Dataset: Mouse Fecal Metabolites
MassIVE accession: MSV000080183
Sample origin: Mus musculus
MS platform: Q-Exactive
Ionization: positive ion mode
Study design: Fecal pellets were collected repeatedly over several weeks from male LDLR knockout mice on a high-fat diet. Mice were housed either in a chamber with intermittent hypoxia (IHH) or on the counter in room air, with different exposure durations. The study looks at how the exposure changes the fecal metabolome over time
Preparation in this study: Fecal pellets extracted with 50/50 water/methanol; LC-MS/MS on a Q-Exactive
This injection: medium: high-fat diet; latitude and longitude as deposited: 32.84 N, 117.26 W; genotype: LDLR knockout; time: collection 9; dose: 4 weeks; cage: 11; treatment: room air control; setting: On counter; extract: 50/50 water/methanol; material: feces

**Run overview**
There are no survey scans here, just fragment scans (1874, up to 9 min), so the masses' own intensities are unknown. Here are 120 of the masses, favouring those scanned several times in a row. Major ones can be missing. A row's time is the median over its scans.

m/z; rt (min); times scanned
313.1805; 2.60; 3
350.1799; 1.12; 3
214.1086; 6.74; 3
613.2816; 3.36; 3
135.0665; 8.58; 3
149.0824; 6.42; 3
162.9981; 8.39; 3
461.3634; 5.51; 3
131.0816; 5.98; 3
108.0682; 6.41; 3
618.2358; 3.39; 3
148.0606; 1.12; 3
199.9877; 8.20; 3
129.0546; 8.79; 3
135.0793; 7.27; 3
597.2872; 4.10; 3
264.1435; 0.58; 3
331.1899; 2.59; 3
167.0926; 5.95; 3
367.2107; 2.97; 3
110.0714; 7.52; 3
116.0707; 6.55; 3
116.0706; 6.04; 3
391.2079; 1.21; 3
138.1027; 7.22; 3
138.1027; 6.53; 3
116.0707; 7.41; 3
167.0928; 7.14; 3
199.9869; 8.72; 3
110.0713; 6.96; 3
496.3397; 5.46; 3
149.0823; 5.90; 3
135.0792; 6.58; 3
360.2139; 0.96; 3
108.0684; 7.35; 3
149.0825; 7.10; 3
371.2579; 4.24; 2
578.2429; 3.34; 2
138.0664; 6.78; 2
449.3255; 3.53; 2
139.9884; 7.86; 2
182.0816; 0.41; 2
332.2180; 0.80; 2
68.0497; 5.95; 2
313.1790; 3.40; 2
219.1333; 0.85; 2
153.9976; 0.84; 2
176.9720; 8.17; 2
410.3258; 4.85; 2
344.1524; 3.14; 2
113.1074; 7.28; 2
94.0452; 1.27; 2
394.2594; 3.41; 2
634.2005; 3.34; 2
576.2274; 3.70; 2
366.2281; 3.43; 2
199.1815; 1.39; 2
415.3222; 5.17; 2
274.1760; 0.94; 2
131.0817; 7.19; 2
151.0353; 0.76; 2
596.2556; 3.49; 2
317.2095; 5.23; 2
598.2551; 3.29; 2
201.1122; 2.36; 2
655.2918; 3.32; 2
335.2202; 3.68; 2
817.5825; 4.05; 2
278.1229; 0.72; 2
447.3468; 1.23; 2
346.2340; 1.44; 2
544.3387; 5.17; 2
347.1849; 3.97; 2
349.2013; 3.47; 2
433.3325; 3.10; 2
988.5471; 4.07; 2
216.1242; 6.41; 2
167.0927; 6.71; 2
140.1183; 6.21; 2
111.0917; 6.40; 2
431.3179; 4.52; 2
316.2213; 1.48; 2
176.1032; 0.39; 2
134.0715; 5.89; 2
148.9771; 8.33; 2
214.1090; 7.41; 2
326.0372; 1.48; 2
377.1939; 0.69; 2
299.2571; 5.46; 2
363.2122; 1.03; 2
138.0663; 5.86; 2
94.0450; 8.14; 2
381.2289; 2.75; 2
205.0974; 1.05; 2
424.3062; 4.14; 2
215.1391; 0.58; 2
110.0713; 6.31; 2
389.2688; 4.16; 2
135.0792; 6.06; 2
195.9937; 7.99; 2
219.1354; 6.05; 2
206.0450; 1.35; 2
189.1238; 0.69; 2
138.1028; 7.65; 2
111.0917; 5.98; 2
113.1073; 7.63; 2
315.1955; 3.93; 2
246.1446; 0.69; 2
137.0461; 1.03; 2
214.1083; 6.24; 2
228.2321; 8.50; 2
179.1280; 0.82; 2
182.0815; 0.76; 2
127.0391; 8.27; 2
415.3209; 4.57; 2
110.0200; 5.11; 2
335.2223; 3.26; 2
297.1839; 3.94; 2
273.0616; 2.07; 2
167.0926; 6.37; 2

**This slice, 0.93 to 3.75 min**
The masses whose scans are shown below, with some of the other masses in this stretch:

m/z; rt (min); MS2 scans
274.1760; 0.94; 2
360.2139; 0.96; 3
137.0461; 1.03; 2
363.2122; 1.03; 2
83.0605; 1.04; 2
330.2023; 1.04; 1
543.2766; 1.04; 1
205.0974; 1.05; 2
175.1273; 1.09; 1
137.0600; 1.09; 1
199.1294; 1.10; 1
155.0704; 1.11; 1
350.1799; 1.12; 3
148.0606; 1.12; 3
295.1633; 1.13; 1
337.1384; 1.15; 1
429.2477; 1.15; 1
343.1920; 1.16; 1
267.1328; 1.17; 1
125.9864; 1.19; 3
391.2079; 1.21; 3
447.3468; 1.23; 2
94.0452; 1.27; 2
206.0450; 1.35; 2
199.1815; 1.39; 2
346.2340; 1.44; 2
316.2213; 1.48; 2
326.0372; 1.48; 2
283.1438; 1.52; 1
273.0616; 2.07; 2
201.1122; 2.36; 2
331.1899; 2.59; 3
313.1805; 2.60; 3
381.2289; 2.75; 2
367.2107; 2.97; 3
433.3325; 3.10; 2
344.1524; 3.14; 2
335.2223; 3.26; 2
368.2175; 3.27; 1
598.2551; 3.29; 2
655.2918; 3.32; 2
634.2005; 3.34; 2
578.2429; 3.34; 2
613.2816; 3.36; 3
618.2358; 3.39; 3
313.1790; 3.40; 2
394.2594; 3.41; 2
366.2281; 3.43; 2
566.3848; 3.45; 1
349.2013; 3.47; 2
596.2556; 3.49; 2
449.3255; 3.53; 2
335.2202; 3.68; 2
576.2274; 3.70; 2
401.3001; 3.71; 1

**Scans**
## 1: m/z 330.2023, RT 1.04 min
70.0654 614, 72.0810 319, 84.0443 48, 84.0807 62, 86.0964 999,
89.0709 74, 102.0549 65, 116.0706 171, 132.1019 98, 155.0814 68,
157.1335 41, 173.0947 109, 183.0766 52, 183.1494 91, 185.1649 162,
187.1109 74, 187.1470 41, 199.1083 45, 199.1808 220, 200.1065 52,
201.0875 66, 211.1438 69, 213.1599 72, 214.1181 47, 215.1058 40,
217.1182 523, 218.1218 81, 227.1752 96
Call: Ion C15H28N3O5+, likely [M+H]+ of C15H27N3O5; structure open.
Peak assignments:
- 70.0654 C4H8N+
- 72.0810 C4H10N+
- 84.0443 C4H6NO+
- 84.0807 C5H10N+
- 86.0964 C5H12N+
- 89.0709 C3H9N2O+
- 102.0549 C4H8NO2+
- 116.0706 C5H10NO2+
- 132.1019 C6H14NO2+
- 155.0814 C7H11N2O2+
- 157.1335 C8H17N2O+
- 173.0947 C10H11N3+•
- 183.0766 C8H11N2O3+
- 183.1494 C10H19N2O+
- 185.1649 C10H21N2O+
- 187.1109 C13H15O+
- 187.1470 C14H19+
- 199.1083 C9H15N2O3+
- 199.1808 C11H23N2O+
- 200.1065 C13H14NO+
- 201.0875 C8H13N2O4+
- 211.1438 C11H19N2O2+
- 213.1599 C11H21N2O2+
- 214.1181 C9H16N3O3+
- 215.1058 C14H15O2+
- 217.1182 C9H17N2O4+
- 227.1752 C12H23N2O2+

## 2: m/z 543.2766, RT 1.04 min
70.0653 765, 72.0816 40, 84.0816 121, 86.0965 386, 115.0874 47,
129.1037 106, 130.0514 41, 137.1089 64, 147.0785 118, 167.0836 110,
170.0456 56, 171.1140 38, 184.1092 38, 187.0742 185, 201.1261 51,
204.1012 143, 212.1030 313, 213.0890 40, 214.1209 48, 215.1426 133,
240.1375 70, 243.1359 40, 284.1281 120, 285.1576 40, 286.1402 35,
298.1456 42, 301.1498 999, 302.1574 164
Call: Ion C23H39N6O9+, likely [M+H]+ of C23H38N6O9; structure open.
Peak assignments:
- 70.0653 C4H8N+
- 72.0816 C4H10N+
- 84.0816 C5H10N+
- 86.0965 C5H12N+
- 115.0874 C5H11N2O+
- 147.0785 C8H9N3+•
- 204.1012 C12H14NO2+
- 212.1030 C9H14N3O3+
- 213.0890 C10H9N6+
- 215.1426 C15H19O+
- 240.1375 C16H18NO+
- 243.1359 C12H15N6+
- 284.1281 C17H18NO3+
- 298.1456 C18H20NO3+
- 302.1574 C9H24N3O8+

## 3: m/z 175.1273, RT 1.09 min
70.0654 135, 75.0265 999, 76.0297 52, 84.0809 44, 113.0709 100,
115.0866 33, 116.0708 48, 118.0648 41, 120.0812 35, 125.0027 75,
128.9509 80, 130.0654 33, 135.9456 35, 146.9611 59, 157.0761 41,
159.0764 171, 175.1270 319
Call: Ion formula probably C8H19N2S+.
Peak assignments:
- 70.0654 C4H8N+
- 75.0265 C3H7S+
- 84.0809 C5H10N+
- 175.1270 precursor

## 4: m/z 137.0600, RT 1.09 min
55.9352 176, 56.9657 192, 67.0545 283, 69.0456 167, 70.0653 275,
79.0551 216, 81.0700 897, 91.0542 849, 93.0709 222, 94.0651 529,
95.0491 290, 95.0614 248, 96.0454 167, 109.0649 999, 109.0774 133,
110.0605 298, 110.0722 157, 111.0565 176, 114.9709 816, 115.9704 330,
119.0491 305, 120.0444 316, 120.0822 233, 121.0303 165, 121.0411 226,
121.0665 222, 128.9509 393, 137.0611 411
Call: Precursor loses H2O to 119.0491, CO to 109.0649, C2H2O to 95.0491, CH2O2 to 91.0542. Small ions: 96.0454 C5H6NO+, 95.0614 C5H7N2+, 93.0709 C7H9+, 91.0542 C7H7+, 81.0700 C6H9+, 79.0551 C6H7+, 69.0456 C3H5N2+, 67.0545 C5H7+. Possible markers: 91.0542 (benzyl or tropylium). Formula: undetermined. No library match.

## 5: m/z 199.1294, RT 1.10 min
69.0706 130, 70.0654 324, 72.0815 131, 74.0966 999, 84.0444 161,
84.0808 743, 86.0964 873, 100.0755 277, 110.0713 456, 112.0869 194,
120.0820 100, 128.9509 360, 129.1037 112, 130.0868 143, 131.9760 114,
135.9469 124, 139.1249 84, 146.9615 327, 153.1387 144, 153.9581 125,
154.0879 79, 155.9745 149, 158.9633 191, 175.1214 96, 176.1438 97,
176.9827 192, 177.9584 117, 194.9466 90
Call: Formula: undetermined. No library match.

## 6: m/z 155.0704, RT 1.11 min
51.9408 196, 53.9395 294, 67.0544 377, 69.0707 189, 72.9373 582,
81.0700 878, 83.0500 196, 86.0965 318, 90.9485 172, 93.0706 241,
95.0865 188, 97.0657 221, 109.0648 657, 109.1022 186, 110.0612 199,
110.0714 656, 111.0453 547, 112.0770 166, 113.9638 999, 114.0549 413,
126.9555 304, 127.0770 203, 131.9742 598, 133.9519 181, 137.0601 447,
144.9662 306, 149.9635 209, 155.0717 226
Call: Precursor loses H2O to 137.0601, CH2O2 to 109.0648, C2H2O3 to 81.0700, C3H2O3 to 69.0707. Small ions: 114.0549 C5H8NO2+, 110.0612 C6H8NO+, 97.0657 C6H9O+, 95.0865 C7H11+, 93.0706 C7H9+, 83.0500 C5H7O+, 81.0700 C6H9+, 69.0707 C5H9+, 67.0544 C5H7+. Formula: undetermined. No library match.

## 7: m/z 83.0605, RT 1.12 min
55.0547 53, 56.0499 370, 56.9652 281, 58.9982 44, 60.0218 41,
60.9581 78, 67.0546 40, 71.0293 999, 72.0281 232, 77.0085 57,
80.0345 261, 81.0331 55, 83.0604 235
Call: Ion formula probably C4H7N2+. The call may need more than this one scan. Much of the strong signal is not assigned to this ion.

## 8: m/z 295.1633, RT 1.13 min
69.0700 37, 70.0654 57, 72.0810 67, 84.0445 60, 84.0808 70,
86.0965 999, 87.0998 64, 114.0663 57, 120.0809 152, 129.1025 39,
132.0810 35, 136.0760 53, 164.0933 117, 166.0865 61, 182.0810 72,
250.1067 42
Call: Ion C15H23N2O4+, likely [M+H]+ of C15H22N2O4; structure open. Likely class: Carboxylic acids and derivatives.
Peak assignments:
- 70.0654 C4H8N+
- 72.0810 C4H10N+
- 84.0445 C4H6NO+
- 84.0808 C5H10N+
- 86.0965 C5H12N+
- 120.0809 C8H10N+
- 136.0760 C8H10NO+
- 164.0933 C9H12N2O+•
- 166.0865 C9H12NO2+
- 182.0810 C9H12NO3+
- 250.1067 C13H16NO4+
Chance of each structure for C15H22N2O4 [M+H]+:
- Ile-Tyr, CCC(C)C(N)C(=O)NC(Cc1ccc(O)cc1)C(=O)O: 0.27
- H-Leu-Tyr-OH, CC(C)CC(N)C(=O)NC(Cc1ccc(O)cc1)C(=O)O: 0.11
- none of these: 0.62

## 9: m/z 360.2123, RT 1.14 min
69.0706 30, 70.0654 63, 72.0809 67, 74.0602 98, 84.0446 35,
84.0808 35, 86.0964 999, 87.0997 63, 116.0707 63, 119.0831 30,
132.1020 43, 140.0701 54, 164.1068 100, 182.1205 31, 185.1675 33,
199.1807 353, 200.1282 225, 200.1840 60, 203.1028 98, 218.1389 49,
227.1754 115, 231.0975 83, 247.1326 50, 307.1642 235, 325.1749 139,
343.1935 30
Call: Tentatively Leu-Leu-Asp, CC(C)CC(N)C(=O)NC(CC(C)C)C(=O)NC(CC(=O)O)C(=O)O or a related isomer (C16H29N3O6, [M+H]+).
Peak assignments:
- 70.0654 C4H8N+
- 72.0809 C4H10N+
- 74.0602 C3H8NO+
- 86.0964 C5H12N+
- 116.0707 C5H10NO2+
- 132.1020 C6H14NO2+
- 140.0701 C7H10NO2+
- 164.1068 C10H14NO+
- 199.1807 C11H23N2O+
- 200.1282 C10H18NO3+
- 203.1028 C8H15N2O4+
- 218.1389 C10H20NO4+
- 227.1754 C12H23N2O2+
- 231.0975 C9H15N2O5+
- 247.1326 C15H19O3+
- 307.1642 C16H23N2O4+
- 325.1749 C16H25N2O5+
Chance of each structure for C16H29N3O6 [M+H]+:
- Leu-Leu-Asp, CC(C)CC(N)C(=O)NC(CC(C)C)C(=O)NC(CC(=O)O)C(=O)O: 0.30
- Leu-Ile-Asp, CCC(C)C(NC(=O)C(N)CC(C)C)C(=O)NC(CC(=O)O)C(=O)O: 0.07
- Ile-Leu-Asp, CCC(C)C(N)C(=O)NC(CC(C)C)C(=O)NC(CC(=O)O)C(=O)O: 0.05
- Ile-Ile-Asp, CCC(C)C(N)C(=O)NC(C(=O)NC(CC(=O)O)C(=O)O)C(C)CC: 0.05
- none of these: 0.53

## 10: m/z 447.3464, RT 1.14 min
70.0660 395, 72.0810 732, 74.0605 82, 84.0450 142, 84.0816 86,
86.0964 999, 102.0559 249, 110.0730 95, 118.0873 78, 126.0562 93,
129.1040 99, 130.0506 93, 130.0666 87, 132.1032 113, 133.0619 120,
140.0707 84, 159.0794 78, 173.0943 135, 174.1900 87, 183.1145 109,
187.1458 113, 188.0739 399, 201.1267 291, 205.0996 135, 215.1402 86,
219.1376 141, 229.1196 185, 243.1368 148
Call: Small ions: 130.0506 C5H8NO3+, 118.0873 C5H12NO2+, 102.0559 C4H8NO2+, 86.0964 C5H12N+, 84.0816 C5H10N+, 84.0450 C4H6NO+, 74.0605 C3H8NO+, 72.0810 C4H10N+, 70.0660 C4H8N+. Possible markers: 86.0964 (leucine or isoleucine immonium), 70.0660 (proline immonium). Formula: undetermined. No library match.

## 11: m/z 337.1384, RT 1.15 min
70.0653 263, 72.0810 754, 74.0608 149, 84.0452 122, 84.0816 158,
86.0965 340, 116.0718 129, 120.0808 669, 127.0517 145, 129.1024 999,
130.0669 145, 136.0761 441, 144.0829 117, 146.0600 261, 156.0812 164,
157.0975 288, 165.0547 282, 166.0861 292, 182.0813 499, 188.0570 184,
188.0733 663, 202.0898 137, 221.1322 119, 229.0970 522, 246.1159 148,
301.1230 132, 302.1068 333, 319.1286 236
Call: Ion C16H21N2O6+, likely [M+H]+ of C16H20N2O6; structure open. Likely class: Carboxylic acids and derivatives. This scan alone may not settle the call.
Peak assignments:
- 70.0653 C4H8N+
- 72.0810 C4H10N+
- 74.0608 C3H8NO+
- 84.0452 C4H6NO+
- 84.0816 C5H10N+
- 86.0965 C5H12N+
- 116.0718 C5H10NO2+
- 120.0808 C8H10N+
- 129.1024 C6H13N2O+
- 136.0761 C8H10NO+
- 146.0600 C9H8NO+
- 156.0812 C11H10N+
- 157.0975 C7H13N2O2+
- 165.0547 C9H9O3+
- 166.0861 C9H12NO2+
- 182.0813 C9H12NO3+
- 188.0570 C10H8N2O2+•
- 229.0970 C13H13N2O2+
- 319.1286 C16H19N2O5+

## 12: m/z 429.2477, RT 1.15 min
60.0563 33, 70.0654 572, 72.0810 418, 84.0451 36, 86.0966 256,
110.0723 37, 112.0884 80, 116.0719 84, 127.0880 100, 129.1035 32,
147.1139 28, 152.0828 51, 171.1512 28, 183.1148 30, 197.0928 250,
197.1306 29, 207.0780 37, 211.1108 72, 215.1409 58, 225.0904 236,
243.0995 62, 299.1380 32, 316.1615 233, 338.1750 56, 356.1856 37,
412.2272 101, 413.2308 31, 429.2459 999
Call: Ion formula probably C18H33N6O6+. This scan alone may not settle the call.
Peak assignments:
- 70.0654 C4H8N+
- 72.0810 C4H10N+
- 84.0451 C4H6NO+
- 86.0966 C5H12N+
- 147.1139 C6H15N2O2+
- 152.0828 C7H10N3O+
- 197.0928 C9H13N2O3+
- 215.1409 C13H17N3+•
- 316.1615 C12H22N5O5+
- 429.2459 precursor

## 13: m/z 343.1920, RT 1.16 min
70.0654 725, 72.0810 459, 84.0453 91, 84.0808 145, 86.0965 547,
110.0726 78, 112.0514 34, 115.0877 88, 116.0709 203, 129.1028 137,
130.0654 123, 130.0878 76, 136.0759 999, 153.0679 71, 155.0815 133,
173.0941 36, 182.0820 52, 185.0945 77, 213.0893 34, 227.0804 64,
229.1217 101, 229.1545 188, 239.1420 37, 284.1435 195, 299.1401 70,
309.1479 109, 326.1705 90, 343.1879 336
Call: Small ions: 130.0654 C9H8N+, 129.1028 C6H13N2O+, 116.0709 C5H10NO2+, 115.0877 C5H11N2O+, 86.0965 C5H12N+, 84.0808 C5H10N+, 84.0453 C4H6NO+, 72.0810 C4H10N+, 70.0654 C4H8N+. Possible markers: 86.0965 (leucine or isoleucine immonium), 70.0654 (proline immonium). Formula: undetermined. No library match.

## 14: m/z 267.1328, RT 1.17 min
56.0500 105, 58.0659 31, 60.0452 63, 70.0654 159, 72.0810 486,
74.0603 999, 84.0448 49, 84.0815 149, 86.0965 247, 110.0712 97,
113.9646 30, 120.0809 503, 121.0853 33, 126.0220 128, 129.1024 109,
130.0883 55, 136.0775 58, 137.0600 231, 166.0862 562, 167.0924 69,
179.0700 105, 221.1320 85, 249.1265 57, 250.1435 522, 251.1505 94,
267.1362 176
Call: [M+H]+ of C13H18N2O4; probably H-Thr-Phe-OH, CC(O)C(N)C(=O)NC(Cc1ccccc1)C(=O)O or a near isomer. Likely class: Carboxylic acids and derivatives.
Peak assignments:
- 56.0500 C3H6N+
- 60.0452 C2H6NO+
- 70.0654 C4H8N+
- 72.0810 C4H10N+
- 74.0603 C3H8NO+
- 84.0448 C4H6NO+
- 84.0815 C5H10N+
- 86.0965 C5H12N+
- 120.0809 C8H10N+
- 129.1024 C6H13N2O+
- 137.0600 C8H9O2+
- 166.0862 C9H12NO2+
- 179.0700 C10H11O3+
- 267.1362 precursor

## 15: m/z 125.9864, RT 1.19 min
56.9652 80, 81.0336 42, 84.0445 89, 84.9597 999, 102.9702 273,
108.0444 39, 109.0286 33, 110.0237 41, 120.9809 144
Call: Likely calcium adduct ion: CaC3H4NO2+.

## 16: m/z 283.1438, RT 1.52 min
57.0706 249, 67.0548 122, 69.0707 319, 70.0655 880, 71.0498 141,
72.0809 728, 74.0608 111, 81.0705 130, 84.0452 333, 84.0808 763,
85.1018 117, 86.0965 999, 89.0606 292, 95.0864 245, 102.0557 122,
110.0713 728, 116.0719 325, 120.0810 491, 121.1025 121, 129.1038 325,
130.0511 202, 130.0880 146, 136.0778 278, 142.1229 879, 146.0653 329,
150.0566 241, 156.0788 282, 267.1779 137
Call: Ion formula probably C17H19N2O2+.
Peak assignments:
- 57.0706 C4H9+
- 67.0548 C5H7+
- 69.0707 C5H9+
- 70.0655 C4H8N+
- 71.0498 C4H7O+
- 72.0809 C4H10N+
- 74.0608 C3H8NO+
- 81.0705 C6H9+
- 84.0452 C4H6NO+
- 84.0808 C5H10N+
- 85.1018 C6H13+
- 86.0965 C5H12N+
- 95.0864 C7H11+
- 102.0557 C4H8NO2+
- 120.0810 C8H10N+

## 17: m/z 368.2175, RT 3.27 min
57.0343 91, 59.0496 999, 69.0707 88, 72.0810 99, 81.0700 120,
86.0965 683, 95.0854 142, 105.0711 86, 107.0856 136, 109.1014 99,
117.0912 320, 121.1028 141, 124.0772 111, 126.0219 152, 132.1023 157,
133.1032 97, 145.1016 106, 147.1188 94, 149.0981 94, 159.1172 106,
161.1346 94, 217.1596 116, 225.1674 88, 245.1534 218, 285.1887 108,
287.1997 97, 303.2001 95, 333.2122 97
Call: Small ions: 159.1172 C12H15+, 145.1016 C11H13+, 109.1014 C8H13+, 107.0856 C8H11+, 95.0854 C7H11+, 86.0965 C5H12N+, 81.0700 C6H9+, 72.0810 C4H10N+, 69.0707 C5H9+, 59.0496 C3H7O+, 57.0343 C3H5O+. Possible markers: 86.0965 (leucine or isoleucine immonium). Ranked ion formulas (unconfirmed): C18H30N3O5+, score 0.21. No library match.

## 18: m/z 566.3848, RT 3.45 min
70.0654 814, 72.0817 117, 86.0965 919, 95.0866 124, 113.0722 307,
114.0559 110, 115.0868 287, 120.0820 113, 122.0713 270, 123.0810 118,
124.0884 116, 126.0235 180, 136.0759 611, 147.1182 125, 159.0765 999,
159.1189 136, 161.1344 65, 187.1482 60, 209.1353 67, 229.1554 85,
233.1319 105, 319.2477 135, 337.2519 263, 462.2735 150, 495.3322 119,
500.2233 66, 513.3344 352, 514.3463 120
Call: Ion C30H52N3O7+, likely [M+H]+ of C30H51N3O7; structure open. Likely class: Steroids and steroid derivatives.
Peak assignments:
- 70.0654 C4H8N+
- 72.0817 C4H10N+
- 86.0965 C5H12N+
- 95.0866 C7H11+
- 114.0559 C5H8NO2+
- 115.0868 C5H11N2O+
- 122.0713 C6H8N3+
- 123.0810 C8H11O+
- 136.0759 C8H10NO+
- 159.0765 C6H11N2O3+
- 187.1482 C14H19+
- 229.1554 C11H21N2O3+
- 233.1319 C18H17+
- 319.2477 C17H35O5+
- 462.2735 C25H38N2O6+•
- 495.3322 C28H47O7+
- 513.3344 C30H45N2O5+
- 514.3463 C26H48N3O7+
Chance of each structure for C30H51N3O7 [M+H]+:
- Citrulline-gMCA, CC(CCC(=O)NC(CCCNC(N)=O)C(=O)O)C1CCC2C3C(O)C(O)C4CC(O)CCC4(C)C3CCC12C (in silico): 0.15
- none of these: 0.85

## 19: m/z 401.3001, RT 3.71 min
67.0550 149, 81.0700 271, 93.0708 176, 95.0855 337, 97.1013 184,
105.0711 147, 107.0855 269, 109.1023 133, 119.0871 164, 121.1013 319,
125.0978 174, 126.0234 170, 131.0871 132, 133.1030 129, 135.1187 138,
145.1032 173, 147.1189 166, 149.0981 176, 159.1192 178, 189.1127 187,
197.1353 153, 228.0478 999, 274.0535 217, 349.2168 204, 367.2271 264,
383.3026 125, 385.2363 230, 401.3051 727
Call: Small ions: 121.1013 C9H13+, 109.1023 C8H13+, 107.0855 C8H11+, 97.1013 C7H13+, 95.0855 C7H11+, 93.0708 C7H9+, 81.0700 C6H9+, 67.0550 C5H7+. Formula: undetermined. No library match.

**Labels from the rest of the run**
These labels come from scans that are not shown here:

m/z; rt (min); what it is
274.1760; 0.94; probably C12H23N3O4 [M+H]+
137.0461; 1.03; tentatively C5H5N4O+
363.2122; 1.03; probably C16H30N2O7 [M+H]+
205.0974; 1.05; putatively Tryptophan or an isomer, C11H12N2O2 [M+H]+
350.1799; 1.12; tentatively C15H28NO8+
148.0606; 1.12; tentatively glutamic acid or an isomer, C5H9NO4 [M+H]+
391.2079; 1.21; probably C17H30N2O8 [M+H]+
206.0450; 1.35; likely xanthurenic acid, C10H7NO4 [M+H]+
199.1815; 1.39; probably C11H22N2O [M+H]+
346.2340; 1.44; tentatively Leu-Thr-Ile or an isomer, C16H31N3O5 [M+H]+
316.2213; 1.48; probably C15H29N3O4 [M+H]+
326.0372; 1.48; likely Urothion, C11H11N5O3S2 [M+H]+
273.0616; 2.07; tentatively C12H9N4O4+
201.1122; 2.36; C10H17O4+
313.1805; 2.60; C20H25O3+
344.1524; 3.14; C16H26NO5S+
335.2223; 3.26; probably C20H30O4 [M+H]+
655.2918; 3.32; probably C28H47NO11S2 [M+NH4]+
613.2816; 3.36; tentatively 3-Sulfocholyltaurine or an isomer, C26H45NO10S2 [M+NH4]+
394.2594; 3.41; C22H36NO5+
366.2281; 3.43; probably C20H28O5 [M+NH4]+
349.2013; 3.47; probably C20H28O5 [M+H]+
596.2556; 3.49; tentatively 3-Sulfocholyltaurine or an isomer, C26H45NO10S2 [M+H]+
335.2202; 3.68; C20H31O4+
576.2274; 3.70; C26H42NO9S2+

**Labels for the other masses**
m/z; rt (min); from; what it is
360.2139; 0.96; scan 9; tentatively Leu-Leu-Asp or an isomer, C16H29N3O6 [M+H]+
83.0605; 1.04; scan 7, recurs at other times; tentatively C4H7N2+ (the spectrum may be mixed) (perhaps background, or a peak's tail)
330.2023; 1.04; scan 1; probably C15H27N3O5 [M+H]+
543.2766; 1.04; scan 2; probably C23H38N6O9 [M+H]+
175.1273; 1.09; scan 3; tentatively C8H19N2S+
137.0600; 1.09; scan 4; unlabelled
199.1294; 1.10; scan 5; unlabelled
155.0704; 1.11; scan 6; unlabelled
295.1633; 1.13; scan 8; probably C15H22N2O4 [M+H]+
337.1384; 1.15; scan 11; probably C16H20N2O6 [M+H]+
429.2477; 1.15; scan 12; tentatively C18H33N6O6+
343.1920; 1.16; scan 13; unlabelled
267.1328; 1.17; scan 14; likely H-Thr-Phe-OH or an isomer, C13H18N2O4 [M+H]+
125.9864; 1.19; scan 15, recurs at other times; probably a calcium adduct ion (perhaps background, or a peak's tail)
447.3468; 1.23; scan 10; unlabelled
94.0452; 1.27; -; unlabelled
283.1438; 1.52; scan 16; tentatively C17H19N2O2+
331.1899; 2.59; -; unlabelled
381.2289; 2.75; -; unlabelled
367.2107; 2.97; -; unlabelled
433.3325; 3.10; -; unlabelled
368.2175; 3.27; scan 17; unlabelled
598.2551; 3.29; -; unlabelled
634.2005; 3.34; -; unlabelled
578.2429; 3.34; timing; probably [M+H-H2O]+ of the molecule that gives 613.2816 (tentatively 3-Sulfocholyltaurine or an isomer)
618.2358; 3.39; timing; probably [M+Na]+ of the molecule that gives 613.2816 (tentatively 3-Sulfocholyltaurine or an isomer)
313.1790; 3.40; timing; probably [M+H-2H2O]+ of the molecule that gives 349.2013 (C20H28O5)
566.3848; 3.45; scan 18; probably C30H51N3O7 [M+H]+
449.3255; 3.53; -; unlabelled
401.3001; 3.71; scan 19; unlabelled

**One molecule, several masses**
- At 3.36 min, 3 masses probably come from one molecule, tentatively 3-Sulfocholyltaurine or an isomer (C26H45NO10S2): 613.2816 [M+NH4]+, 618.2358 [M+Na]+ and 578.2429 [M+H-H2O]+.
- At 3.47 min, 2 masses probably come from one molecule, C20H28O5: 349.2013 [M+H]+ and 313.1790 [M+H-2H2O]+.